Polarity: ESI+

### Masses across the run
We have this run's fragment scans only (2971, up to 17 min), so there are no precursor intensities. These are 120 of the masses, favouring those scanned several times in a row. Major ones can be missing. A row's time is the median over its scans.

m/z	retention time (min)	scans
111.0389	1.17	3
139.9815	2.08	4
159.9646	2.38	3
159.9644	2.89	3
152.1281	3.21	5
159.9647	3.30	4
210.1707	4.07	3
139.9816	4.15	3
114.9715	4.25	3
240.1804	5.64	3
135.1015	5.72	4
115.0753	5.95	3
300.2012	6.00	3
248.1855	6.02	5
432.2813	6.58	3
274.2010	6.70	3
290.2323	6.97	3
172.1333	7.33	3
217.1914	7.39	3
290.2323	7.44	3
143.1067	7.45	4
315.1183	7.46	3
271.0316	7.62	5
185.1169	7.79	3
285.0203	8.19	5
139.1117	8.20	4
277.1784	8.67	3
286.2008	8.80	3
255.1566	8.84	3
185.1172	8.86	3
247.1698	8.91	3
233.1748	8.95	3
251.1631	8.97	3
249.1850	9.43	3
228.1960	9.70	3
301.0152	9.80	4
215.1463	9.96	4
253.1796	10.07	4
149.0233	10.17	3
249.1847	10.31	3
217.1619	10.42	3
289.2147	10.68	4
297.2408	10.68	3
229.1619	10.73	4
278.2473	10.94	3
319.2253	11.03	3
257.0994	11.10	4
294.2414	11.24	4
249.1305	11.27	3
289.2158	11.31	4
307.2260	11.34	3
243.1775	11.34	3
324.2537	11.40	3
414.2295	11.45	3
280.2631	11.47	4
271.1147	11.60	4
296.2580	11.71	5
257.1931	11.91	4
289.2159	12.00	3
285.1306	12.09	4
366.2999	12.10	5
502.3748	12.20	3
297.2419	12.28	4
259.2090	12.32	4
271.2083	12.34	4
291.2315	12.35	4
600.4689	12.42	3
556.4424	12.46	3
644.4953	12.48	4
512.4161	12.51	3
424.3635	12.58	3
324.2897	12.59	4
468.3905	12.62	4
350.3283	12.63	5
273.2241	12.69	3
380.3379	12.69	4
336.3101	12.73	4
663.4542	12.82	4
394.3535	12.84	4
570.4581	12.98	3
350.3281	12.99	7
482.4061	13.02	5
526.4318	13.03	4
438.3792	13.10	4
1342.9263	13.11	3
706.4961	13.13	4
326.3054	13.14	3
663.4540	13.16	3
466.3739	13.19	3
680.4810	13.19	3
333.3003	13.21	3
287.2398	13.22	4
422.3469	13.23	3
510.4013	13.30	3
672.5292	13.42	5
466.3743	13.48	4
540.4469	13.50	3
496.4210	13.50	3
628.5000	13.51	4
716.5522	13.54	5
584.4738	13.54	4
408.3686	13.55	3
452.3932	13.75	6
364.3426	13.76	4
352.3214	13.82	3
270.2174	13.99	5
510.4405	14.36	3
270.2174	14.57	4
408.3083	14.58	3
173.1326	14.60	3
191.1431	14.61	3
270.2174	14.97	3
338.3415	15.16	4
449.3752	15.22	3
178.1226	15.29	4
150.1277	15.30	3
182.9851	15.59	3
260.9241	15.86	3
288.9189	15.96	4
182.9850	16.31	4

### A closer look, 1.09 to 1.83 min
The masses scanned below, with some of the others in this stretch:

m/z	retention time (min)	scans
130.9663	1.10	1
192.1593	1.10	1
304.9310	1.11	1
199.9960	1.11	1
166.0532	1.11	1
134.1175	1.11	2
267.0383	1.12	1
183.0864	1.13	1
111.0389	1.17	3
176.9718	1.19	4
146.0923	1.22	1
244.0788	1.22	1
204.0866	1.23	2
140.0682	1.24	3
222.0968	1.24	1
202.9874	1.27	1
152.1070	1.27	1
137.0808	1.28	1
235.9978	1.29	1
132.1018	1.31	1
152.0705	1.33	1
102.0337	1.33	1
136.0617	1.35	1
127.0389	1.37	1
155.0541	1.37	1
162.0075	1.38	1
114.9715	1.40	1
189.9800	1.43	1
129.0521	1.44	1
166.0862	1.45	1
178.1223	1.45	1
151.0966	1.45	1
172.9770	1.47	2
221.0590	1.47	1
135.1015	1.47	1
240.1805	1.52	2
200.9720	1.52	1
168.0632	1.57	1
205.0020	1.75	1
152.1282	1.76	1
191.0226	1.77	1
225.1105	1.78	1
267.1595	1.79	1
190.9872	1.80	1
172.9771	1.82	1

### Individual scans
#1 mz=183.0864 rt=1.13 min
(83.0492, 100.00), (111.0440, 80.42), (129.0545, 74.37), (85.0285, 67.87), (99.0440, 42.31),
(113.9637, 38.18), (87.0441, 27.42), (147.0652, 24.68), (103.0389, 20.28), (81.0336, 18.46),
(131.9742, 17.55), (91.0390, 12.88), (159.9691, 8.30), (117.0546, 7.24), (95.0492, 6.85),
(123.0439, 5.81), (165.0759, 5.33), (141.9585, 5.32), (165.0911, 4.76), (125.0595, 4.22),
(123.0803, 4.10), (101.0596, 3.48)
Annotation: Ion formula C6H15O6+; adduct and structure open. Estimated probability 1.00. Class: Organooxygen compounds.
Peak formulas, by exact mass: m/z 81.0336 C5H5O+; m/z 83.0492 C5H7O+; m/z 85.0285 C4H5O2+; m/z 87.0441 C4H7O2+; m/z 91.0390 C3H7O3+ (loss of C3H8O3); m/z 99.0440 C5H7O2+; m/z 103.0389 C4H7O3+; m/z 111.0440 C6H7O2+; m/z 117.0546 C5H9O3+; m/z 129.0545 C6H9O3+ (loss of 3 H2O); m/z 147.0652 C6H11O4+ (loss of 2 H2O); m/z 165.0759 C6H13O5+ (loss of H2O)

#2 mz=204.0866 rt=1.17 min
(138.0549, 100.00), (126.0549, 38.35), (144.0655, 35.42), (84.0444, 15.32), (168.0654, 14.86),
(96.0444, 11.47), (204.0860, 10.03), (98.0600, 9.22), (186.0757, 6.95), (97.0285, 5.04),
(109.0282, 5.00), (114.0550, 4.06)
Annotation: C8H15NO6, seen as [M+H-H2O]+. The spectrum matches N-acetylglucosamine, CC(=O)NC1C(O)OC(CO)C(O)C1O (MSI level 2). Alternative with the same formula: N-Acetyl-D-Mannosamine (CC(=O)NC(C=O)C(O)C(O)C(O)CO). (Organooxygen compounds).
Peak formulas, by exact mass: m/z 84.0444 C4H6NO+; m/z 96.0444 C5H6NO+; m/z 97.0285 C5H5O2+; m/z 98.0600 C5H8NO+; m/z 109.0282 C6H5O2+; m/z 126.0549 C6H8NO2+ (loss of C2H6O3); m/z 138.0549 C7H8NO2+; m/z 144.0655 C6H10NO3+ (loss of C2H4O2); m/z 168.0654 C8H10NO3+ (loss of 2 H2O); m/z 186.0757 C8H12NO4+ (loss of H2O); m/z 204.0860 precursor

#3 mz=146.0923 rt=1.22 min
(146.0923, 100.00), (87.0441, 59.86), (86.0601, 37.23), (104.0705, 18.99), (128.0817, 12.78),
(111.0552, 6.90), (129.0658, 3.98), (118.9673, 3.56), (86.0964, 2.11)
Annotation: [M+H]+ of 4-guanidinobutanoic acid (C5H11N3O2); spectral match. N=C(N)NCCCC(=O)O. Belongs to Organic acids and derivatives / Carboxylic acids and derivatives.
Peak formulas, by exact mass: m/z 86.0601 C4H8NO+ (loss of CH4N2O); m/z 87.0441 C4H7O2+ (*CCCC(=O)O); m/z 104.0705 C4H10NO2+ (loss of CH2N2); m/z 111.0552 C5H7N2O+ (loss of H2O + NH3); m/z 128.0817 C5H10N3O+ (loss of H2O); m/z 129.0658 C5H9N2O2+ (loss of NH3); m/z 146.0923 precursor

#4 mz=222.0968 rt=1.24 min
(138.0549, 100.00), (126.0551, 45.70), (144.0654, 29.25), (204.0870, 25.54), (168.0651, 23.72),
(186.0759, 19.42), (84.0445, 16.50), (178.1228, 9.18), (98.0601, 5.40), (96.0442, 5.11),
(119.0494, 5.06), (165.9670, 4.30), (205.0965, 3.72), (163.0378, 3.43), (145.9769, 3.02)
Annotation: Elutes with scan 2, and the two masses fit one molecule, C8H15NO6, as [M+H-H2O]+ there and [M+H]+ here. [M+H]+, C8H15NO6, CC(=O)NC1C(O)OC(CO)C(O)C1O, N-acetylglucosamine [level 2] Ambiguous: N-Acetyl-D-Mannosamine (CC(=O)NC(C=O)C(O)C(O)C(O)CO) fits too. (Organooxygen compounds).
Peak formulas, by exact mass: m/z 84.0445 C4H6NO+; m/z 96.0442 C5H6NO+; m/z 98.0601 C5H8NO+; m/z 126.0551 C6H8NO2+; m/z 138.0549 C7H8NO2+; m/z 144.0654 C6H10NO3+ (loss of C2H6O3); m/z 168.0651 C8H10NO3+ (loss of 3 H2O); m/z 186.0759 C8H12NO4+ (loss of 2 H2O); m/z 204.0870 C8H14NO5+ (loss of H2O)

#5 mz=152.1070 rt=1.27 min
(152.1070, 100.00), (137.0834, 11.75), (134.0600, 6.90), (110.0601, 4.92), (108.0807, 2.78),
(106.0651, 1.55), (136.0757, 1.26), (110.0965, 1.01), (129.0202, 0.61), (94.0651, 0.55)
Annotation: Ion C9H14NO+, likely [M+H]+ of C9H13NO; structure open. Estimated probability 0.95.
Peak formulas, by exact mass: m/z 94.0651 C6H8N+ (loss of C3H6O); m/z 106.0651 C7H8N+ (loss of C2H6O); m/z 108.0807 C7H10N+ (loss of C2H4O); m/z 110.0601 C6H8NO+ (loss of C3H6); m/z 110.0965 C7H12N+ (loss of C2H2O); m/z 136.0757 C8H10NO+ (loss of CH4); m/z 137.0834 C8H11NO+•; m/z 152.1070 precursor

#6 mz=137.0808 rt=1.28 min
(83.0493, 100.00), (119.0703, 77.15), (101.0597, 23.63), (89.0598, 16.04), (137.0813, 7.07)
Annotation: Ion formula C5H13O4+; adduct and structure open. Estimated probability 1.00. Class: Organooxygen compounds.
Peak formulas, by exact mass: m/z 83.0493 C5H7O+ (loss of 3 H2O); m/z 89.0598 C4H9O2+ (loss of CH4O2); m/z 101.0597 C5H9O2+ (loss of 2 H2O); m/z 119.0703 C5H11O3+ (loss of H2O); m/z 137.0813 precursor

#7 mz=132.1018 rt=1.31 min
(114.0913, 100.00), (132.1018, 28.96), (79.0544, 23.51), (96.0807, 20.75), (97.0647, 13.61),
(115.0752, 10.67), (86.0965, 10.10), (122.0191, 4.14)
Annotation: Ion C6H14NO2+, likely [M+H]+ of C6H13NO2; structure open. Estimated probability 1.00.
Structure candidates for C6H13NO2 [M+H]+, most likely first: Aminocaproic acid, NCCCCCC(=O)O (0.23); NCCCCC(O)C=O (in silico) (0.04); none of these (0.73)
Peak formulas, by exact mass: m/z 79.0544 C6H7+ (loss of 2 H2O + NH3); m/z 86.0965 C5H12N+ (loss of CH2O2); m/z 96.0807 C6H10N+ (loss of 2 H2O); m/z 97.0647 C6H9O+ (loss of H2O + NH3); m/z 114.0913 C6H12NO+ (loss of H2O); m/z 115.0752 C6H11O2+ (loss of NH3); m/z 132.1018 precursor

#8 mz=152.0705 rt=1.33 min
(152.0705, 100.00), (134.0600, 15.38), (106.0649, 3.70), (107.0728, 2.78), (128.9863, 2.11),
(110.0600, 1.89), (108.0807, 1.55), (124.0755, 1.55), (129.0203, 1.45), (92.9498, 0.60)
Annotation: Ion C8H10NO2+, likely [M+H]+ of C8H9NO2; structure open. Estimated probability 0.83.
Peak formulas, by exact mass: m/z 106.0649 C7H8N+ (loss of CH2O2); m/z 107.0728 C7H9N+•; m/z 108.0807 C7H10N+ (loss of CO2); m/z 110.0600 C6H8NO+ (loss of C2H2O); m/z 124.0755 C7H10NO+ (loss of CO); m/z 134.0600 C8H8NO+ (loss of H2O); m/z 152.0705 precursor

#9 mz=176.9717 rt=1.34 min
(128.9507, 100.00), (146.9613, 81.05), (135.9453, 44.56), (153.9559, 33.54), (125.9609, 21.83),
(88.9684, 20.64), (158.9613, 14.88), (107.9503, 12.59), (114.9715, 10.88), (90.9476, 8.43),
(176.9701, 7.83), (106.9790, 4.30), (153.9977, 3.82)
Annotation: Reads as inorganic or metal-containing ion. Estimated probability 0.80.

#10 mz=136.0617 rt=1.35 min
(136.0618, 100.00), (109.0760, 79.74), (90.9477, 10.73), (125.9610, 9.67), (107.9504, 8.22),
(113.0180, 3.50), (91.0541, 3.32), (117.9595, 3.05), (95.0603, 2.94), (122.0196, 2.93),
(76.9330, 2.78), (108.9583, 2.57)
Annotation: Best ion formula, uncertain: C5H6N5+.

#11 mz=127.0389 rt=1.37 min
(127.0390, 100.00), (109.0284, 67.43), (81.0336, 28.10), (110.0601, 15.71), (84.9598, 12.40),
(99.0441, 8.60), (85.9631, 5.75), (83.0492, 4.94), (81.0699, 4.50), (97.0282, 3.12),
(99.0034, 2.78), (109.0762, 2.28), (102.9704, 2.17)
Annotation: Ion formula C6H7O3+; adduct and structure open. Estimated probability 1.00.
Peak formulas, by exact mass: m/z 81.0336 C5H5O+ (loss of CH2O2); m/z 83.0492 C5H7O+ (loss of CO2); m/z 97.0282 C5H5O2+ (loss of CH2O); m/z 99.0441 C5H7O2+ (loss of CO); m/z 109.0284 C6H5O2+ (loss of H2O); m/z 127.0390 precursor

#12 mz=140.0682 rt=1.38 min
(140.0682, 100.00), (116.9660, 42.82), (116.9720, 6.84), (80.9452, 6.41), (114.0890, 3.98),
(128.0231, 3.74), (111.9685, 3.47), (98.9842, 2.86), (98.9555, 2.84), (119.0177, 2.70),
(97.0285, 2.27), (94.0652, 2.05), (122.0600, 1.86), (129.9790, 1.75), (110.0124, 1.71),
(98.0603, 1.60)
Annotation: Reads as inorganic or metal-containing ion. Estimated probability 0.80.

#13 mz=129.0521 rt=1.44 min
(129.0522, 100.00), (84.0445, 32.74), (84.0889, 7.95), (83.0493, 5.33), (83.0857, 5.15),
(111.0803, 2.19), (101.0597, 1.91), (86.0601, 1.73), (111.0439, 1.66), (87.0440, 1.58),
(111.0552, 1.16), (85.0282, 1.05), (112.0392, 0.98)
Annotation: Best ion formula, uncertain: C4H10NaO3+.

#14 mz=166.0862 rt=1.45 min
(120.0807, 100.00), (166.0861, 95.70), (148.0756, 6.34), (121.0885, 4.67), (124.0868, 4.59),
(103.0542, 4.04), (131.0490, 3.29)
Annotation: Putatively Phenylalanine (C9H11NO2, [M+H]+): c1ccccc1CC(N)C(=O)O Isomers are not excluded. (Organic acids and derivatives / Carboxylic acids and derivatives).
Peak formulas, by exact mass: m/z 103.0542 C8H7+ (loss of CH5NO2); m/z 120.0807 C8H10N+ (loss of CH2O2); m/z 131.0490 C9H7O+ (loss of H2O + NH3); m/z 166.0861 precursor

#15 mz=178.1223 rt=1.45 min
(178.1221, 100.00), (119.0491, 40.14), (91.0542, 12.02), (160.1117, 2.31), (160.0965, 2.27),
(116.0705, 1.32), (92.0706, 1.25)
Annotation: Ion formula C11H16NO+; adduct and structure open. Estimated probability 1.00.
Structure candidates for C11H16NO [M]+, most likely first: (2-formylphenyl)methyl-trimethylazanium, C[N+](C)(C)Cc1ccccc1C=O (0.25); [(E)-2-(4-hydroxyphenyl)ethenyl]-trimethylazanium, C[N+](C)(C)C=Cc1ccc(O)cc1 (0.06); trimethyl(phenacyl)azanium, C[N+](C)(C)CC(=O)c1ccccc1 (0.05); trimethyl-(4-methylbenzoyl)azanium, Cc1ccc(C(=O)[N+](C)(C)C)cc1 (0.04); none of these (0.60)
Peak formulas, by exact mass: m/z 91.0542 C7H7+ (loss of C4H9NO); m/z 119.0491 C8H7O+ (loss of C3H9N); m/z 160.1117 C11H14N+ (loss of H2O); m/z 178.1221 precursor

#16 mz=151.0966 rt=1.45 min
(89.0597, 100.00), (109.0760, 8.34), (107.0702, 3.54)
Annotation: Likely Triethylene glycol, OCCOCCOCCO (C6H14O4, [M+H]+). Estimated probability 0.78. Class: Organooxygen compounds.
Structure candidates for C6H14O4 [M+H]+, most likely first: Triethylene glycol, OCCOCCOCCO (0.78); none of these (0.22)
Peak formulas, by exact mass: m/z 89.0597 C4H9O2+ (*CCOCCO)

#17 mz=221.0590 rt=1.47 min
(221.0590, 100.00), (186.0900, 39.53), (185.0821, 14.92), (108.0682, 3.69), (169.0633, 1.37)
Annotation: Ion C10H10ClN4+, likely [M+H]+ of C10H9ClN4; structure open. Estimated probability 0.98.
Structure candidates for C10H9ClN4 [M+H]+, most likely first: 4-N-(6-chloropyridazin-3-yl)benzene-1,4-diamine, Nc1ccc(Nc2ccc(Cl)nn2)cc1 (0.15); 4-N-(5-chloropyrimidin-2-yl)benzene-1,4-diamine, Nc1ccc(Nc2ncc(Cl)cn2)cc1 (0.04); Nc1ccc(Nc2nccc(Cl)n2)cc1 (in silico) (0.03); none of these (0.78)
Peak formulas, by exact mass: m/z 185.0821 C10H9N4+ (loss of HCl); m/z 186.0900 C10H10N4+•; m/z 221.0590 precursor

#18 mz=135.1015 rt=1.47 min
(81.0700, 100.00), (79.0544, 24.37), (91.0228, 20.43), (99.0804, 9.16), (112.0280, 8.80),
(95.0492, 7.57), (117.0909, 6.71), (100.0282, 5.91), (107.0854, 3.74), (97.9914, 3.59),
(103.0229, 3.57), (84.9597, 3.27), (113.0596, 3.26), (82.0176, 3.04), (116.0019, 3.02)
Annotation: Ion C6H15O3+, likely [M+H]+ of C6H14O3; structure open. Estimated probability 0.96.
Structure candidates for C6H14O3 [M+H]+, most likely first: 1,2,6-Hexanetriol, OCCCCC(O)CO (0.35); 3-methylpentane-1,2,4-triol, CC(O)C(C)C(O)CO (0.05); hexane-1,2,4-triol, CCC(O)CC(O)CO (0.05); Trimethylolpropane, CCC(CO)(CO)CO (0.05); none of these (0.50)
Peak formulas, by exact mass: m/z 81.0700 C6H9+ (loss of 3 H2O); m/z 99.0804 C6H11O+ (loss of 2 H2O); m/z 117.0909 C6H13O2+ (loss of H2O)

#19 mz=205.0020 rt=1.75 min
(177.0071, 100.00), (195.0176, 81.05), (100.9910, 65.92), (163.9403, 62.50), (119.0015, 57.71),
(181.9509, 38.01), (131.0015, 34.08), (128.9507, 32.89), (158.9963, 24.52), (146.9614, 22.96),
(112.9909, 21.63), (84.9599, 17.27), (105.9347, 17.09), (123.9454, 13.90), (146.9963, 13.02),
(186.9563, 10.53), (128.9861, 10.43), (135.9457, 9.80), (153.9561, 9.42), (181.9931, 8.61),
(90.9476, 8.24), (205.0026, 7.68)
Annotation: Reads as iron adduct ion (FeC3H9N4O3+). Estimated probability 0.96.

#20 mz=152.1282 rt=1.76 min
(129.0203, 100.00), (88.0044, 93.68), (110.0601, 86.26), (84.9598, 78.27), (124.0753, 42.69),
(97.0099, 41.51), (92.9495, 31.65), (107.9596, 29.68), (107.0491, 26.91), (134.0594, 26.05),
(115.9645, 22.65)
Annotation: Best ion formula, uncertain: C6H18NO3+. Another ion of the same compound would help confirm this.

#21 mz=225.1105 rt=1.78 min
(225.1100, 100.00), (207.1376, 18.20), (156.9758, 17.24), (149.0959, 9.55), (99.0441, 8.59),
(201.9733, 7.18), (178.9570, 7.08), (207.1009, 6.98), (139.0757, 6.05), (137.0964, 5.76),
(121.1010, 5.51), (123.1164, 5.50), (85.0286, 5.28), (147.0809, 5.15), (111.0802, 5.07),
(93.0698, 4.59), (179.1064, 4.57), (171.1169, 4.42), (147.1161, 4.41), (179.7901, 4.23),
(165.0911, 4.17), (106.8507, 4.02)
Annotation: Losses from the precursor: H2O to 207.1009. Fragments with one fitting formula: 171.1169 C13H15+, 147.1161 C11H15+, 137.0964 C9H13O+, 123.1164 C9H15+, 121.1010 C9H13+, 93.0698 C7H9+, 85.0286 C4H5O2+.

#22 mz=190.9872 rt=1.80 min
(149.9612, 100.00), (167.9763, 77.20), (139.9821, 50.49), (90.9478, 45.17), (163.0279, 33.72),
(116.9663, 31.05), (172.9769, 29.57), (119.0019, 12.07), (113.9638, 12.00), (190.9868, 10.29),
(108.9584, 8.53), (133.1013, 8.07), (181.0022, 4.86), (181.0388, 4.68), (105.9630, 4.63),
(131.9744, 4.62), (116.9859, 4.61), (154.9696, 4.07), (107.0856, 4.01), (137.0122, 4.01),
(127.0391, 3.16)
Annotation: Reads as inorganic or metal-containing ion. Estimated probability 0.80.

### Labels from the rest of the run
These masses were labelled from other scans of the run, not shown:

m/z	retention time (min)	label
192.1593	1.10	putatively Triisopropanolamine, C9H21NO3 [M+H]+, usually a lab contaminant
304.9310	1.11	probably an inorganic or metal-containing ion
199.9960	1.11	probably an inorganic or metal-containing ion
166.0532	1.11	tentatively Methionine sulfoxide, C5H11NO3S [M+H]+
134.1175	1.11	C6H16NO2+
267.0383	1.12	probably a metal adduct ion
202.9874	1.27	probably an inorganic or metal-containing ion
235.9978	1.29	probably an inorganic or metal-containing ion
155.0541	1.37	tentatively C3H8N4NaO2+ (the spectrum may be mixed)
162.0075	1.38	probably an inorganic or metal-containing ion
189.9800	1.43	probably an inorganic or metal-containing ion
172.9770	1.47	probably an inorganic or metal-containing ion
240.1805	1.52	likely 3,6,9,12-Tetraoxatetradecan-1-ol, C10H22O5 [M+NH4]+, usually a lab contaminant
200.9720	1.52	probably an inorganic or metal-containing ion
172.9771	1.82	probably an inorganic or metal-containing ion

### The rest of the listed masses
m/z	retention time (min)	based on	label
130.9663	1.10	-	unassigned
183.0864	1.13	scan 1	C6H15O6+
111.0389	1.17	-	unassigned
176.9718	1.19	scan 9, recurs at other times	probably an inorganic or metal-containing ion (perhaps background, or a peak's tail)
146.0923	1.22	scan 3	putatively 4-guanidinobutanoic acid, C5H11N3O2 [M+H]+
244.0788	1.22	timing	probably [M+Na]+ of the molecule that gives 222.0968 (putatively N-acetylglucosamine or an isomer)
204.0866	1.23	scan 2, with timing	probably [M+H-H2O]+ of the molecule that gives 222.0968 (putatively N-acetylglucosamine or an isomer)
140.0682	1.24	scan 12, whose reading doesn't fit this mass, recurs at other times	unassigned (perhaps background, or a peak's tail)
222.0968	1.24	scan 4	putatively N-acetylglucosamine or an isomer, C8H15NO6 [M+H]+
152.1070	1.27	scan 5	probably C9H13NO [M+H]+
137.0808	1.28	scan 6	C5H13O4+
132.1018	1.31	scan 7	probably C6H13NO2 [M+H]+
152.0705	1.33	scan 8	probably C8H9NO2 [M+H]+
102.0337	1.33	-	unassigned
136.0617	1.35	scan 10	tentatively C5H6N5+
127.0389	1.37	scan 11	C6H7O3+
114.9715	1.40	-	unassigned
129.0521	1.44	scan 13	tentatively C4H10NaO3+
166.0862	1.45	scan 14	putatively Phenylalanine, C9H11NO2 [M+H]+
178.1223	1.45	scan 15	C11H16NO+
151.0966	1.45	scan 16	likely Triethylene glycol, C6H14O4 [M+H]+, usually a lab contaminant
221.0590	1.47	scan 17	probably C10H9ClN4 [M+H]+
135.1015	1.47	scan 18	probably C6H14O3 [M+H]+
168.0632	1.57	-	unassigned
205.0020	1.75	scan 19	probably an iron adduct ion
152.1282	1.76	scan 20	tentatively C6H18NO3+
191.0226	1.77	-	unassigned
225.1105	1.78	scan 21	unassigned
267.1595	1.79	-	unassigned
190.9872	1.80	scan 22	probably an inorganic or metal-containing ion

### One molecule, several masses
- At 1.24 min, 3 masses probably come from one molecule, putatively N-acetylglucosamine or an isomer (C8H15NO6): 222.0968 [M+H]+, 244.0788 [M+Na]+ and 204.0866 [M+H-H2O]+.